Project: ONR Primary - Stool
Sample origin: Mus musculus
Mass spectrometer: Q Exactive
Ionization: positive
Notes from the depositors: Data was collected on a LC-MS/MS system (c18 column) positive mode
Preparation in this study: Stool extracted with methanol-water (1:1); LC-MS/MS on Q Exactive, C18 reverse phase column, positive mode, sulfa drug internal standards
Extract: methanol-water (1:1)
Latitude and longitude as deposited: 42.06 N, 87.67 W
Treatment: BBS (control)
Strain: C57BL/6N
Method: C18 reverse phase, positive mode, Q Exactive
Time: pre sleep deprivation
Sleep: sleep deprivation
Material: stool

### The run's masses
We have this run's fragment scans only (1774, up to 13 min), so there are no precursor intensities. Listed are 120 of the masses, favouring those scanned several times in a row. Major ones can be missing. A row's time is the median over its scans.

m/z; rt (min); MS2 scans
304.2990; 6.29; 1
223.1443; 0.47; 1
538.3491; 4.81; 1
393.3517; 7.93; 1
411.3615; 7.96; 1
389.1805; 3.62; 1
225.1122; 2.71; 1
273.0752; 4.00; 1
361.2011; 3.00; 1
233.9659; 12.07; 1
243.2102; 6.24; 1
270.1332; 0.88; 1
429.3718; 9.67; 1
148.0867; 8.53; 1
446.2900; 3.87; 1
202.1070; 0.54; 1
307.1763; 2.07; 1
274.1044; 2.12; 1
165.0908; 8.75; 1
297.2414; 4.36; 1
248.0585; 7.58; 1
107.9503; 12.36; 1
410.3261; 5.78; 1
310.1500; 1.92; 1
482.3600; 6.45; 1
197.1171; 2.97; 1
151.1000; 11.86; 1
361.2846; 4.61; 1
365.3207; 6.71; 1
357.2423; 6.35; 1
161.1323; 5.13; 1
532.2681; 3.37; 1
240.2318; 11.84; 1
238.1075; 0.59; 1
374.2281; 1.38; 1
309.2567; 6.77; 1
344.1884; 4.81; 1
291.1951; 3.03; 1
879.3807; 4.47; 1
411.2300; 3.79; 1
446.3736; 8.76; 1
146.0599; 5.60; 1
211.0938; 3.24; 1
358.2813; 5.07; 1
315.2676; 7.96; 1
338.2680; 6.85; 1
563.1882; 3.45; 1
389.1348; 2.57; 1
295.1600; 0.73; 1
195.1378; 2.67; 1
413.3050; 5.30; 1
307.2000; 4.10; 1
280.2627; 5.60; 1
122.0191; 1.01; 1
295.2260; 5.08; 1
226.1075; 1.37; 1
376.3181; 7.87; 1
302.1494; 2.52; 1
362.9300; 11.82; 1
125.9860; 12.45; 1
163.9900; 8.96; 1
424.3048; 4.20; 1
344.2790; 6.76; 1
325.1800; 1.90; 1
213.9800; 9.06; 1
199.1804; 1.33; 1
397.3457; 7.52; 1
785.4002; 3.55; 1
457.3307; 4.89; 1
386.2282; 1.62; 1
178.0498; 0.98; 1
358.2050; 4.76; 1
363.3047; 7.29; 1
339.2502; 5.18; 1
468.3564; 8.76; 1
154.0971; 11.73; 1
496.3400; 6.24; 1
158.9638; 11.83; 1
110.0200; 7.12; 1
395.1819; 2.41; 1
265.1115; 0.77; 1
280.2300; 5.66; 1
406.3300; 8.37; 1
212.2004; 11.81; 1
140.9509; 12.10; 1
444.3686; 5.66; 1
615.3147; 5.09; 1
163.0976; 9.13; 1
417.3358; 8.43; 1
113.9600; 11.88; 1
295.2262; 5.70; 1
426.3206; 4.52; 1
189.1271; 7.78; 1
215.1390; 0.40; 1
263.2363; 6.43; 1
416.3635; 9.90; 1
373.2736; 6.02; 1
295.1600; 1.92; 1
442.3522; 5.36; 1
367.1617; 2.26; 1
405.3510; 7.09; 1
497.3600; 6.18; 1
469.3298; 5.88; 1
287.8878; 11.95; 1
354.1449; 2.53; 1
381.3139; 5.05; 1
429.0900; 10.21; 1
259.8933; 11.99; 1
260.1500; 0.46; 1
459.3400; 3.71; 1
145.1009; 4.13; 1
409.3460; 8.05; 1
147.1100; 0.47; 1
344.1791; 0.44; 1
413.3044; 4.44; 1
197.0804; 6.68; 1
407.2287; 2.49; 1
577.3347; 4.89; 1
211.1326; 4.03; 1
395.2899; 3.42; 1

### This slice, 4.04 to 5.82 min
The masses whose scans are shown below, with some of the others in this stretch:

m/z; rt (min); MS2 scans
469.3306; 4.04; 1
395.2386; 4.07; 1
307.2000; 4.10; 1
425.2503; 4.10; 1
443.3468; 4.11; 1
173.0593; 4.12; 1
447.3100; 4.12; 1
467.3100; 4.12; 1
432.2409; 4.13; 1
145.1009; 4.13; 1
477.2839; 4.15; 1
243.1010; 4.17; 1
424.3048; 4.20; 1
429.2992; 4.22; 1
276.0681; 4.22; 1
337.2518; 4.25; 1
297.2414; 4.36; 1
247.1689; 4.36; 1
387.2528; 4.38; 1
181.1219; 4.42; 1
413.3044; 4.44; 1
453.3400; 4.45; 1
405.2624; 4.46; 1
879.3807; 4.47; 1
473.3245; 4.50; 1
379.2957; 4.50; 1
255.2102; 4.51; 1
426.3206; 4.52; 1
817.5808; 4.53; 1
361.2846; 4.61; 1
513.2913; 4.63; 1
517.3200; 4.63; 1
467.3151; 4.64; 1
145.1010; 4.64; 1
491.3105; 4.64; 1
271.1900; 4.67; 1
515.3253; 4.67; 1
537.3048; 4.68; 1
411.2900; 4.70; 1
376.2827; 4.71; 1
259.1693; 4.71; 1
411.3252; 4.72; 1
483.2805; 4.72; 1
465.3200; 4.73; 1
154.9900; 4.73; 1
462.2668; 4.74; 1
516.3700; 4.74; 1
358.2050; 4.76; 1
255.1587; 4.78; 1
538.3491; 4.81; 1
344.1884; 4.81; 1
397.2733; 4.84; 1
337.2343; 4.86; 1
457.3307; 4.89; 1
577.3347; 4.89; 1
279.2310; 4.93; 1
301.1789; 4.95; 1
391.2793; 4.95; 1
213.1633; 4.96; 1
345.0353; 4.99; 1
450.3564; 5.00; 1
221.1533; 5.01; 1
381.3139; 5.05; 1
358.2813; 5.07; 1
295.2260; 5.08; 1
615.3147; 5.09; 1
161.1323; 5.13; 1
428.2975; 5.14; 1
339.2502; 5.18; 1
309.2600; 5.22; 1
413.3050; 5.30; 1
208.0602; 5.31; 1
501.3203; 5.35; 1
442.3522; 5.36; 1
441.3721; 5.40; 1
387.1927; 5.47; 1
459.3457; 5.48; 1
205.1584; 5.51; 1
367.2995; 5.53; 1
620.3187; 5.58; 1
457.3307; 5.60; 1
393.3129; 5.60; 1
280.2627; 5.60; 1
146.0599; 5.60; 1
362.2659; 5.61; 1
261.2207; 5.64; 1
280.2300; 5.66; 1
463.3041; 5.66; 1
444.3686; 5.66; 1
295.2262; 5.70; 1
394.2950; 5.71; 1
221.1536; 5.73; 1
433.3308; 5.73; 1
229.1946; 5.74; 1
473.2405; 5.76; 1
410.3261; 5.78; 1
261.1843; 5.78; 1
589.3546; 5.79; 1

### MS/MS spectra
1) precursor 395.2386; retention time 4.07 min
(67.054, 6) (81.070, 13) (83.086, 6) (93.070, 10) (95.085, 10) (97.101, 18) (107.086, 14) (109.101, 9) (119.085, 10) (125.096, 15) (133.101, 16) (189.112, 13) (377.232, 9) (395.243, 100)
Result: Formula candidates: C17H35N2O8+ 0.29. Low-mass fragments fit 133.101 C10H13+, 125.096 C8H13O+, 119.085 C9H11+, 109.101 C8H13+, 107.086 C8H11+, 97.101 C7H13+, 95.085 C7H11+, 93.070 C7H9+, 83.086 C6H11+, 81.070 C6H9+, 67.054 C5H7+.

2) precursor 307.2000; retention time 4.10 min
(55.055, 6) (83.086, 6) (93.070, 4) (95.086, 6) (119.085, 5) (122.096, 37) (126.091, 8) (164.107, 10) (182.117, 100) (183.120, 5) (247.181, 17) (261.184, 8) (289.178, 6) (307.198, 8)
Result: Formula candidates: C17H27N2O3+ 0.18. Low-mass fragments fit 164.107 C10H14NO+, 126.091 C7H12NO+, 122.096 C8H12N+, 119.085 C9H11+, 95.086 C7H11+, 83.086 C6H11+, 55.055 C4H7+.

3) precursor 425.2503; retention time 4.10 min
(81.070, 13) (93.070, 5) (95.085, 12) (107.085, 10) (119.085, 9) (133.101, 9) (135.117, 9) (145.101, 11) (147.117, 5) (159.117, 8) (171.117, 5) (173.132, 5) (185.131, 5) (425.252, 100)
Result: Low-mass fragments fit 173.132 C13H17+, 171.117 C13H15+, 159.117 C12H15+, 147.117 C11H15+, 145.101 C11H13+, 135.117 C10H15+, 133.101 C10H13+, 119.085 C9H11+, 107.085 C8H11+, 95.085 C7H11+, 93.070 C7H9+, 81.070 C6H9+.

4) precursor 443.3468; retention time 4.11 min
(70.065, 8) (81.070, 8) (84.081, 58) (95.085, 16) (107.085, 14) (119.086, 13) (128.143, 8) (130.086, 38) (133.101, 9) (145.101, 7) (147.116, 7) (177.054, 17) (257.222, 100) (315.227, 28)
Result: Likely formula C24H46N2O5 ([M+H]+, ion C24H47N2O5+). Confidence 0.74. Class: Carboxylic acids and derivatives. A better scan would help confirm this.
Peaks:
  315.227 C16H31N2O4+
  257.222 C14H29N2O2+
  177.054 C10H9O3+
  147.116 C11H15+
  145.101 C11H13+
  133.101 C10H13+
  130.086 C6H12NO2+
  128.143 C8H18N+
  119.086 C9H11+
  107.085 C8H11+
  95.085 C7H11+
  84.081 C5H10N+
  81.070 C6H9+
  70.065 C4H8N+

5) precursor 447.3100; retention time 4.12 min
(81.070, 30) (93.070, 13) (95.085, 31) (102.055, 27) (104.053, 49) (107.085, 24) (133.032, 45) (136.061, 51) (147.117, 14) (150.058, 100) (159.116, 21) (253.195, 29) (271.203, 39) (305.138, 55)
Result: Ion formula probably C27H43O5+. A better scan would help confirm this.

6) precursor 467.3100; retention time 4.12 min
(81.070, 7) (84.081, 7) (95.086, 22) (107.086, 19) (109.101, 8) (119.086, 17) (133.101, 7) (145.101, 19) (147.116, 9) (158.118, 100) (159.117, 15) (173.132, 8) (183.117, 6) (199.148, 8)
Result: Formula candidates: C25H43N2O6+ 0.63. Assuming C25H43N2O6+: peaks explained: 199.148 C15H19+, 183.117 C14H15+, 173.132 C13H17+, 159.117 C12H15+, 158.118 C8H16NO2+, 147.116 C11H15+, 145.101 C11H13+, 133.101 C10H13+, 119.086 C9H11+, 109.101 C8H13+, 107.086 C8H11+, 95.086 C7H11+, 84.081 C5H10N+, 81.070 C6H9+.

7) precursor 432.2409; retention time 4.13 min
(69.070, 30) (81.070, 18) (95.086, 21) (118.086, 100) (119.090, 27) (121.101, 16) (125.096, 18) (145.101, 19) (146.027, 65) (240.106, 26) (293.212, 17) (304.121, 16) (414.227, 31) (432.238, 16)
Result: Ion formula probably C21H38NO6S+. A better scan would help confirm this. Confidence 0.68.
Peaks:
  432.238 precursor
  304.121 C13H22NO5S+
  293.212 C18H29O3+
  240.106 C12H18NO2S+
  146.027 C5H8NO2S+
  145.101 C11H13+
  125.096 C8H13O+
  121.101 C9H13+
  118.086 C5H12NO2+
  95.086 C7H11+
  81.070 C6H9+
  69.070 C5H9+

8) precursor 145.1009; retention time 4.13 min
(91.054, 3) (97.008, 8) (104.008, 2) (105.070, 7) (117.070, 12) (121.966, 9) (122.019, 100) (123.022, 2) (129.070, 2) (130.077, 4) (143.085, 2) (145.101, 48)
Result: The ion is C11H13+. Much of the strong signal is not assigned to this ion.

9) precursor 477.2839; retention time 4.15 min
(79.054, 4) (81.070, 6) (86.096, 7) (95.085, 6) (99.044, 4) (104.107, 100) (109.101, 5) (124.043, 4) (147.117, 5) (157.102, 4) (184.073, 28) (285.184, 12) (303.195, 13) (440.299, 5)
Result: Ion formula probably C27H41O7+. This ion alone may not settle the call. Much of the strong signal is not assigned to this ion.

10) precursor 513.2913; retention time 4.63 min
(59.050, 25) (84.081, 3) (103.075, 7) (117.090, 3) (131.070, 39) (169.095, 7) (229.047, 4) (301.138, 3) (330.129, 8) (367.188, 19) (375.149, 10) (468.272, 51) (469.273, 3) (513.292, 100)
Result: Ion formula probably C27H42N2NaO6+. This ion alone may not settle the call. Confidence 0.73.
Peaks:
  513.292 precursor
  468.272 C26H39NNaO5+ (loss of CH3NO)
  367.188 C21H28NaO4+
  330.129 C16H21NNaO5+
  301.138 C13H21N2O6+
  229.047 C11H10NaO4+
  169.095 C6H14N2NaO2+
  131.070 C6H11O3+
  117.090 C6H13O2+
  103.075 C5H11O2+
  84.081 C5H10N+
  59.050 C3H7O+

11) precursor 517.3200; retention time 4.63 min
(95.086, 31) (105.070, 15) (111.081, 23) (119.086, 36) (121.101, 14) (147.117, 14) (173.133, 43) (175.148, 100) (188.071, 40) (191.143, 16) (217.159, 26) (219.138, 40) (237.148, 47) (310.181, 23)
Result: Low-mass fragments fit 173.133 C13H17+, 147.117 C11H15+, 121.101 C9H13+, 119.086 C9H11+, 111.081 C7H11O+, 105.070 C8H9+, 95.086 C7H11+.

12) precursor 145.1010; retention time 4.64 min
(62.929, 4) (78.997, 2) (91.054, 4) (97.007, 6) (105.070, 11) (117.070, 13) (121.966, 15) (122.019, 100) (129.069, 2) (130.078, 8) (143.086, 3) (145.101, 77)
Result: The ion is C11H13+. Much of the strong signal is not assigned to this ion.

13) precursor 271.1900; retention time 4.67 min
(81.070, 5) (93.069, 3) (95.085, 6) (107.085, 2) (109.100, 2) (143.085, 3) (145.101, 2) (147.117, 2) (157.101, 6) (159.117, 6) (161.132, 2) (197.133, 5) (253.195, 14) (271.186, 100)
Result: Low-mass fragments fit 109.100 C8H13+, 107.085 C8H11+, 95.085 C7H11+, 93.069 C7H9+, 81.070 C6H9+.

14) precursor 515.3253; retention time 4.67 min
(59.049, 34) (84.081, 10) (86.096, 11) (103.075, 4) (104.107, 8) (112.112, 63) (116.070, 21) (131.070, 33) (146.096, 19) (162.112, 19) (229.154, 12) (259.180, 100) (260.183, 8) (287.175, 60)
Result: Formula candidates: C33H43N2O3+ 0.37. Low-mass fragments fit 162.112 C7H16NO3+, 146.096 C10H12N+, 131.070 C6H11O3+, 116.070 C5H10NO2+, 112.112 C7H14N+, 104.107 C5H14NO+, 86.096 C5H12N+, 84.081 C5H10N+, 59.049 C3H7O+.

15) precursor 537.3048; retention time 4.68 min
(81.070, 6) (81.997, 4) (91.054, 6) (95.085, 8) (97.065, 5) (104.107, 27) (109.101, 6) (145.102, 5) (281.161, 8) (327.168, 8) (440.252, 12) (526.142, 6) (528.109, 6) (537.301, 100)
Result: Likely formula C28H42N4O5 ([M+Na]+, ion C28H42N4NaO5+). This ion alone may not settle the call. Confidence 0.75.
Peaks:
  537.301 precursor
  327.168 C17H24N2NaO3+
  145.102 C11H13+
  109.101 C8H13+
  104.107 C5H14NO+
  97.065 C6H9O+
  95.085 C7H11+
  91.054 C7H7+
  81.070 C6H9+

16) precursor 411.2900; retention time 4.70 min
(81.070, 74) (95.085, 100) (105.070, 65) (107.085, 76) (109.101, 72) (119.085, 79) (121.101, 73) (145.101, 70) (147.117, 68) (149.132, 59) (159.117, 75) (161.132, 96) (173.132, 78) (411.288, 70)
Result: Ion formula probably C27H39O3+. Confidence 0.76.
Peaks:
  411.288 precursor
  173.132 C13H17+
  161.132 C12H17+
  159.117 C12H15+
  149.132 C11H17+
  147.117 C11H15+
  145.101 C11H13+
  121.101 C9H13+
  119.085 C9H11+
  109.101 C8H13+
  107.085 C8H11+
  105.070 C8H9+
  95.085 C7H11+
  81.070 C6H9+

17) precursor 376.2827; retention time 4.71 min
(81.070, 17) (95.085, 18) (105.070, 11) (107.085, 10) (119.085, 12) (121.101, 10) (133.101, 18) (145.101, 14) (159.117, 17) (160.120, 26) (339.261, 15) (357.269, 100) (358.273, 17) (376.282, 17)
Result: Ion formula probably C23H38NO3+.

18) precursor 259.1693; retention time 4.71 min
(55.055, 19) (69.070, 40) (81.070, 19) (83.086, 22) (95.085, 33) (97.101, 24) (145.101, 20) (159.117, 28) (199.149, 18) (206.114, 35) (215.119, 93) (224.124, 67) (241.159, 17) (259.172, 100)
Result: Mass differences fit H2O to 241.159, C2H4O2 to 199.149. Low-mass fragments fit 159.117 C12H15+, 145.101 C11H13+, 97.101 C7H13+, 95.085 C7H11+, 83.086 C6H11+, 81.070 C6H9+, 69.070 C5H9+, 55.055 C4H7+.

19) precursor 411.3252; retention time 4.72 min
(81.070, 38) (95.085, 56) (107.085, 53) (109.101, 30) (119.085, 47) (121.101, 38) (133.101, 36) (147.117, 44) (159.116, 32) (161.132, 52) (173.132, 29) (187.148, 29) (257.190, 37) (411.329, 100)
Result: Low-mass fragments fit 173.132 C13H17+, 161.132 C12H17+, 159.116 C12H15+, 147.117 C11H15+, 133.101 C10H13+, 121.101 C9H13+, 119.085 C9H11+, 109.101 C8H13+, 107.085 C8H11+, 95.085 C7H11+, 81.070 C6H9+.

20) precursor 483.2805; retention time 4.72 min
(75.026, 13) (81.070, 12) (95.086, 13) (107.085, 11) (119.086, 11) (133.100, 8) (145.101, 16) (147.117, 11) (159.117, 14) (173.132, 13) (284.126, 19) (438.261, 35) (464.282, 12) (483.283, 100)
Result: Ion formula probably C26H40N2NaO5+. This ion alone may not settle the call. Confidence 0.66.
Peaks:
  483.283 precursor
  438.261 C25H37NNaO4+ (loss of CH3NO)
  284.126 C15H19NNaO3+
  173.132 C13H17+
  159.117 C12H15+
  147.117 C11H15+
  145.101 C11H13+
  133.100 C10H13+
  119.086 C9H11+
  107.085 C8H11+
  95.086 C7H11+
  81.070 C6H9+

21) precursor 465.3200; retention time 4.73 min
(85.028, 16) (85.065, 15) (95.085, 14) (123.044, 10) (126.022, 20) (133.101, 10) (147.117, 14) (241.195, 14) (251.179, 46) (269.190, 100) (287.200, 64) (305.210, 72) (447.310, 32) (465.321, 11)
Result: Likely formula C27H44O6 ([M+H]+, ion C27H45O6+). Confidence 0.93. Class: Steroids and steroid derivatives.
Peaks:
  465.321 precursor
  447.310 C27H43O5+ (loss of H2O)
  305.210 C19H29O3+
  287.200 C19H27O2+
  251.179 C19H23+
  241.195 C18H25+
  147.117 C11H15+
  133.101 C10H13+
  123.044 C7H7O2+
  95.085 C7H11+
  85.065 C5H9O+
  85.028 C4H5O2+

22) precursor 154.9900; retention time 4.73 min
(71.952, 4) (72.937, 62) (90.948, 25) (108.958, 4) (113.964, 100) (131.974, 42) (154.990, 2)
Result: Reads as inorganic or metal-containing ion. Confidence 0.80.

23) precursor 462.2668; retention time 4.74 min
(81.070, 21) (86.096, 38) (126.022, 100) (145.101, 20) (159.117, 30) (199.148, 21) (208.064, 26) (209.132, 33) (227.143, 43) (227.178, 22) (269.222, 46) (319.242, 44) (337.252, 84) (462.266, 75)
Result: Ion formula probably C26H40NO4S+. Confidence 0.64.
Peaks:
  462.266 precursor
  337.252 C24H33O+
  319.242 C24H31+
  227.178 C17H23+
  227.143 C16H19O+
  209.132 C16H17+
  208.064 C7H14NO4S+
  199.148 C15H19+
  159.117 C12H15+
  145.101 C11H13+
  126.022 C2H8NO3S+
  86.096 C5H12N+
  81.070 C6H9+

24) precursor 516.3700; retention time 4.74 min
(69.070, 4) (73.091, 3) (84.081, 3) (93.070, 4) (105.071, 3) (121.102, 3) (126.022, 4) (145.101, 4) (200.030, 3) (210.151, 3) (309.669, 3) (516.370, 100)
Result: Ion formula probably C31H50NO5+. A better scan would help confirm this. Confidence 0.71.
Ranked candidates:
  COC(=O)C12CCC(C)(C)CC1C1=CCC3C4(C)CC(O)C(=NO)C(C)(CO)C4CCC3(C)C1(C)CC2 as [M+H]+, p=0.07
  CC(C)C(CO)NC(=O)CCC(C)C1CCC2C3C(OC=O)CC4CC(OC=O)CCC4(C)C3CCC12C as [M+H-H2O]+, p=0.05
  not listed, p=0.88
Peaks:
  516.370 precursor
  145.101 C11H13+
  121.102 C9H13+
  105.071 C8H9+
  93.070 C7H9+
  84.081 C5H10N+
  69.070 C5H9+

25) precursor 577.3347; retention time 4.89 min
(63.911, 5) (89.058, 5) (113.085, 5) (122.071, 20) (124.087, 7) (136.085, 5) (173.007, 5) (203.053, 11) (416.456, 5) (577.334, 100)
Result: Low-mass fragments fit 124.087 C6H10N3+, 122.071 C6H8N3+.

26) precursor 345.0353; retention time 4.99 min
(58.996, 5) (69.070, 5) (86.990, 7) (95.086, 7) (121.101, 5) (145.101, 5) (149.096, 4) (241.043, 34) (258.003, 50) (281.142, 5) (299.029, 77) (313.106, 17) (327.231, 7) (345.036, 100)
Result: Likely formula C16H12N2O3S2 ([M+H]+, ion C16H13N2O3S2+). Confidence 0.89.
Ranked candidates for C16H12N2O3S2 [M+H]+:
  O=C(O)C1CSC(C2=NC3=CC(C=c4cc(O)ccc4=C3)S2)=N1, p=0.08
  COc1ccc2c(ccc3nc(C4=NC(C(=O)O)CS4)sc32)c1 (in silico), p=0.05
  not listed, p=0.87
Peaks:
  345.036 precursor
  299.029 C15H11N2OS2+ (loss of CH2O2)
  258.003 C13H8NOS2+ (loss of C3H5NO2)
  241.043 C13H9N2OS+
  86.990 C3H3OS+
  58.996 C2H3S+

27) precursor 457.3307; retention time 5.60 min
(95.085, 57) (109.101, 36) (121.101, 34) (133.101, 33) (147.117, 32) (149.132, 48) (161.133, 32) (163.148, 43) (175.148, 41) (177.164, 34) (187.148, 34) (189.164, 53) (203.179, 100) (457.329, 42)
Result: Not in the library, but it fragments like 3-Hydroxy-11-ursen-28,13-olide (CC1CCC23CCC4(C)C5(C)CCC6C(C)(C)C(O)CCC6(C)C5C=CC4(OC2=O)C3C1C) offset by +1.9793 = +O -CH2. Likely C29H44O4, observed as [M+H]+. The scaffold is a hypothesis.
Peaks:
  457.329 precursor
  203.179 C15H23+
  189.164 C14H21+
  187.148 C14H19+
  177.164 C13H21+
  175.148 C13H19+
  163.148 C12H19+
  161.133 C12H17+
  149.132 C11H17+
  147.117 C11H15+
  133.101 C10H13+
  121.101 C9H13+
  109.101 C8H13+
  95.085 C7H11+

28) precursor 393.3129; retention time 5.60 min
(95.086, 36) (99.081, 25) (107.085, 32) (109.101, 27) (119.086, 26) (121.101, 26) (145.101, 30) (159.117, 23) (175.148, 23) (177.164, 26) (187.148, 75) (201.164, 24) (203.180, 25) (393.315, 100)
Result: The ion is C28H41O+. Confidence 0.98.
Peaks:
  393.315 precursor
  203.180 C15H23+
  201.164 C15H21+
  187.148 C14H19+
  177.164 C13H21+
  175.148 C13H19+
  159.117 C12H15+
  145.101 C11H13+
  121.101 C9H13+
  119.086 C9H11+
  109.101 C8H13+
  107.085 C8H11+
  99.081 C6H11O+
  95.086 C7H11+

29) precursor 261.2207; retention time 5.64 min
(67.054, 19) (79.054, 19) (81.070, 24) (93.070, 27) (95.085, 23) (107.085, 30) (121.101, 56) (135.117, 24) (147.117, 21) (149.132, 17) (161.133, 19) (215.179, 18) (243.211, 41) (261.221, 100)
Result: The ion is C18H29O+. Confidence 1.00.
Peaks:
  261.221 precursor
  243.211 C18H27+ (loss of H2O)
  215.179 C16H23+ (loss of C2H6O)
  161.133 C12H17+
  149.132 C11H17+
  147.117 C11H15+
  135.117 C10H15+
  121.101 C9H13+
  107.085 C8H11+
  95.085 C7H11+
  93.070 C7H9+
  81.070 C6H9+
  79.054 C6H7+
  67.054 C5H7+

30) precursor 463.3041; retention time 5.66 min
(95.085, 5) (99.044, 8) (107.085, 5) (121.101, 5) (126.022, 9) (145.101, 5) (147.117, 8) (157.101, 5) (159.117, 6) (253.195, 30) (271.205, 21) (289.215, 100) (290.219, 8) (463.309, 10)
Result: Likely formula C27H42O6 ([M+H]+, ion C27H43O6+). Confidence 0.94. Class: Steroids and steroid derivatives.
Peaks:
  463.309 precursor
  289.215 C19H29O2+
  271.205 C19H27O+
  253.195 C19H25+
  159.117 C12H15+
  157.101 C12H13+
  147.117 C11H15+
  145.101 C11H13+
  121.101 C9H13+
  107.085 C8H11+
  99.044 C5H7O2+
  95.085 C7H11+

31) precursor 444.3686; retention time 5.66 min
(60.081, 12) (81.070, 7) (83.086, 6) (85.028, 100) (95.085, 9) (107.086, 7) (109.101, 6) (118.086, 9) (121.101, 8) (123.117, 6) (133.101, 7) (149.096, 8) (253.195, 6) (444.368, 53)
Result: Fragments are those of a acylcarnitine. Mass fits CAR 18:0;O, C25H49NO5, as [M+H]+.
Peaks:
  444.368 precursor
  149.096 C10H13O+
  133.101 C10H13+
  123.117 C9H15+
  121.101 C9H13+
  118.086 C5H12NO2+
  109.101 C8H13+
  107.086 C8H11+
  95.085 C7H11+
  85.028 C4H5O2+
  83.086 C6H11+
  81.070 C6H9+
  60.081 C3H10N+

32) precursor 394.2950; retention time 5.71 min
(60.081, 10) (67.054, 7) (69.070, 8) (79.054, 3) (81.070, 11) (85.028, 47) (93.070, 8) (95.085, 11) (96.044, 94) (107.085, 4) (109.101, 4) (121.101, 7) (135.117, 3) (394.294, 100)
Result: Ion formula probably C23H40NO4+. Confidence 0.79.
Peaks:
  394.294 precursor
  121.101 C9H13+
  96.044 C5H6NO+
  95.085 C7H11+
  93.070 C7H9+
  85.028 C4H5O2+
  81.070 C6H9+
  69.070 C5H9+
  67.054 C5H7+
  60.081 C3H10N+

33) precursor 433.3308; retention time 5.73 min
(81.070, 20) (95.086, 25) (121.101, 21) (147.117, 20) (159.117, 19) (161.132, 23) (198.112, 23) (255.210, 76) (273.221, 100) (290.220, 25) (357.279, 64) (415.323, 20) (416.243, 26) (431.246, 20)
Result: The ion is C27H45O4+. Confidence 1.00.
Peaks:
  357.279 C24H37O2+ (loss of C3H8O2)
  273.221 C19H29O+
  255.210 C19H27+
  161.132 C12H17+
  159.117 C12H15+
  147.117 C11H15+
  121.101 C9H13+
  95.086 C7H11+
  81.070 C6H9+

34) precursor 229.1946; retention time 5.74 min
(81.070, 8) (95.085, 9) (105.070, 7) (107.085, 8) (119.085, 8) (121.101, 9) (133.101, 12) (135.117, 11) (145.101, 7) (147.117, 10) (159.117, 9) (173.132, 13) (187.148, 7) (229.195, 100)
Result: The ion is C17H25+. Confidence 0.99.
Peaks:
  229.195 precursor
  187.148 C14H19+ (loss of C3H6)
  173.132 C13H17+ (loss of C4H8)
  159.117 C12H15+ (loss of C5H10)
  147.117 C11H15+ (loss of C6H10)
  145.101 C11H13+ (loss of C6H12)
  135.117 C10H15+ (loss of C7H10)
  133.101 C10H13+ (loss of C7H12)
  121.101 C9H13+
  119.085 C9H11+
  107.085 C8H11+
  105.070 C8H9+
  95.085 C7H11+
  81.070 C6H9+

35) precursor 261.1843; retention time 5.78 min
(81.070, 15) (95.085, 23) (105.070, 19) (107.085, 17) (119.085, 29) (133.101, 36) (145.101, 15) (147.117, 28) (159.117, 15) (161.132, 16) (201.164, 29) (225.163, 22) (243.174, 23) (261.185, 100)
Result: The ion is C17H25O2+. May be an in-source fragment. Confidence 1.00.
Peaks:
  261.185 precursor
  243.174 C17H23O+ (loss of H2O)
  225.163 C17H21+ (loss of 2 H2O)
  201.164 C15H21+ (loss of C2H4O2)
  161.132 C12H17+
  159.117 C12H15+
  147.117 C11H15+
  145.101 C11H13+
  133.101 C10H13+
  119.085 C9H11+
  107.085 C8H11+
  105.070 C8H9+
  95.085 C7H11+
  81.070 C6H9+

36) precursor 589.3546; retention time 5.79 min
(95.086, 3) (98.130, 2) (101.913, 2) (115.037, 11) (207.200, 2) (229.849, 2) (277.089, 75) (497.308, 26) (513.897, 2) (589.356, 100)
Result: Formula candidates: C28H54NaO11+ 0.25.

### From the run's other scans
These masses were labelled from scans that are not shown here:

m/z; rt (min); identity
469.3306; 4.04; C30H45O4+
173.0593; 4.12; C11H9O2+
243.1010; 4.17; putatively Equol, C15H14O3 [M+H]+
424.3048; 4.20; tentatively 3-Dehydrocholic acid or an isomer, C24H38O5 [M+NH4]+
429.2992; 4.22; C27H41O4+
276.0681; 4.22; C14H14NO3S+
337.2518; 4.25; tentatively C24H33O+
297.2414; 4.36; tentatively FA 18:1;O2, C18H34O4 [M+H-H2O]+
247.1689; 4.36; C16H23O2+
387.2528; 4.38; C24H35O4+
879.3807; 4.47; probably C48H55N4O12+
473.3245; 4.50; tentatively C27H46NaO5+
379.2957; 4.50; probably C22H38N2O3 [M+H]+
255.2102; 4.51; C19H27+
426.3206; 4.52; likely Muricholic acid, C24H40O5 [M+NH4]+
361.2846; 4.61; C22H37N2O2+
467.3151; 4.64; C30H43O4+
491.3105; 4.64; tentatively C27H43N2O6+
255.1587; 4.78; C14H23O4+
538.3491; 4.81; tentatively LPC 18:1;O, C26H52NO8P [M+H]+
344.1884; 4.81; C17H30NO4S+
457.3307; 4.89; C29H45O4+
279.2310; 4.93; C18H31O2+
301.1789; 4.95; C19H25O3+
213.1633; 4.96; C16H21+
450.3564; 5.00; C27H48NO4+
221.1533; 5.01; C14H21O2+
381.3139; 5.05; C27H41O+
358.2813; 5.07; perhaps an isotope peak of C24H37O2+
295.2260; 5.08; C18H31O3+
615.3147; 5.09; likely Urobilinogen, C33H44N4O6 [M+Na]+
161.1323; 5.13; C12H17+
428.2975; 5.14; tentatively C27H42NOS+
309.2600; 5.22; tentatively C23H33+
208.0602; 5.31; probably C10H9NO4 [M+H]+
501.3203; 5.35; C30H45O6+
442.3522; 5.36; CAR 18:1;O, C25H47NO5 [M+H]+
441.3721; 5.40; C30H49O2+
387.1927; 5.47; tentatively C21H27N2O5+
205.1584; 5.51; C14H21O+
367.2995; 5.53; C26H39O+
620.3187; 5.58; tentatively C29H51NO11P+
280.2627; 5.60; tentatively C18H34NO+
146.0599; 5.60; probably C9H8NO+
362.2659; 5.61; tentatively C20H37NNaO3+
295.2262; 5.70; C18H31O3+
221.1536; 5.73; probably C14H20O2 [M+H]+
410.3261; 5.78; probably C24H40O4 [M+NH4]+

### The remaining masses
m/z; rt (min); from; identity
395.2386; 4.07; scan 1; no label
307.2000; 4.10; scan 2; no label
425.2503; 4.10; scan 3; no label
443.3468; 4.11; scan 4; probably C24H46N2O5 [M+H]+
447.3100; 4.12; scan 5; tentatively C27H43O5+
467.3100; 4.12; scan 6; no label
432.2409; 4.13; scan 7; tentatively C21H38NO6S+
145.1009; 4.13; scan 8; probably C11H13+ (the spectrum may be mixed)
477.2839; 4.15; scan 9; tentatively C27H41O7+ (the spectrum may be mixed)
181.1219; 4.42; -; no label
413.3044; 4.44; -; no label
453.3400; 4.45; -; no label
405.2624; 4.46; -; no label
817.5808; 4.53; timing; probably [2M+H]+ of the molecule that gives 426.3206 (likely Muricholic acid)
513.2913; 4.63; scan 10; tentatively C27H42N2NaO6+
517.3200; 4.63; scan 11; no label
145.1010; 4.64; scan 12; probably C11H13+ (the spectrum may be mixed)
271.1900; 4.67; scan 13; no label
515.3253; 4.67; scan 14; no label
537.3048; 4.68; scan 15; probably C28H42N4O5 [M+Na]+
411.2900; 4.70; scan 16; tentatively C27H39O3+
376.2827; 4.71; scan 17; tentatively C23H38NO3+
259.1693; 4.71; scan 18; no label
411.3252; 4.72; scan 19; no label
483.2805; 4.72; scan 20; tentatively C26H40N2NaO5+
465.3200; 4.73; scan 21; probably C27H44O6 [M+H]+
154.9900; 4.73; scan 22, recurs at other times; probably an inorganic or metal-containing ion (perhaps background, or a peak's tail)
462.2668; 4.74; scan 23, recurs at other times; tentatively C26H40NO4S+ (perhaps background, or a peak's tail)
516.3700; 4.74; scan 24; tentatively C31H50NO5+
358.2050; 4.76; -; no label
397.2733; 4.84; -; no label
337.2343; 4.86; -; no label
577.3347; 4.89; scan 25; no label
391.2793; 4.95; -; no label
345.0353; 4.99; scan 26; probably C16H12N2O3S2 [M+H]+
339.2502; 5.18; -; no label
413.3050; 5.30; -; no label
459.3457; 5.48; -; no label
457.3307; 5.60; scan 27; probably C29H44O4 [M+H]+
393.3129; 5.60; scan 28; C28H41O+
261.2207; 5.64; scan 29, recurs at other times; C18H29O+ (perhaps background, or a peak's tail)
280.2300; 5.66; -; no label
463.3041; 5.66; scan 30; probably C27H42O6 [M+H]+
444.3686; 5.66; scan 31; CAR 18:0;O, C25H49NO5 [M+H]+
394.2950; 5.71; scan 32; tentatively C23H40NO4+
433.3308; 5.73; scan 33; C27H45O4+
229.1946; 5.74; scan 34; C17H25+
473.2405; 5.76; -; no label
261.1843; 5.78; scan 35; C17H25O2+
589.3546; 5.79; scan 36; no label

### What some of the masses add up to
- At 4.52 min, 2 masses probably come from one molecule, likely Muricholic acid (C24H40O5): 426.3206 [M+NH4]+ and 817.5808 [2M+H]+.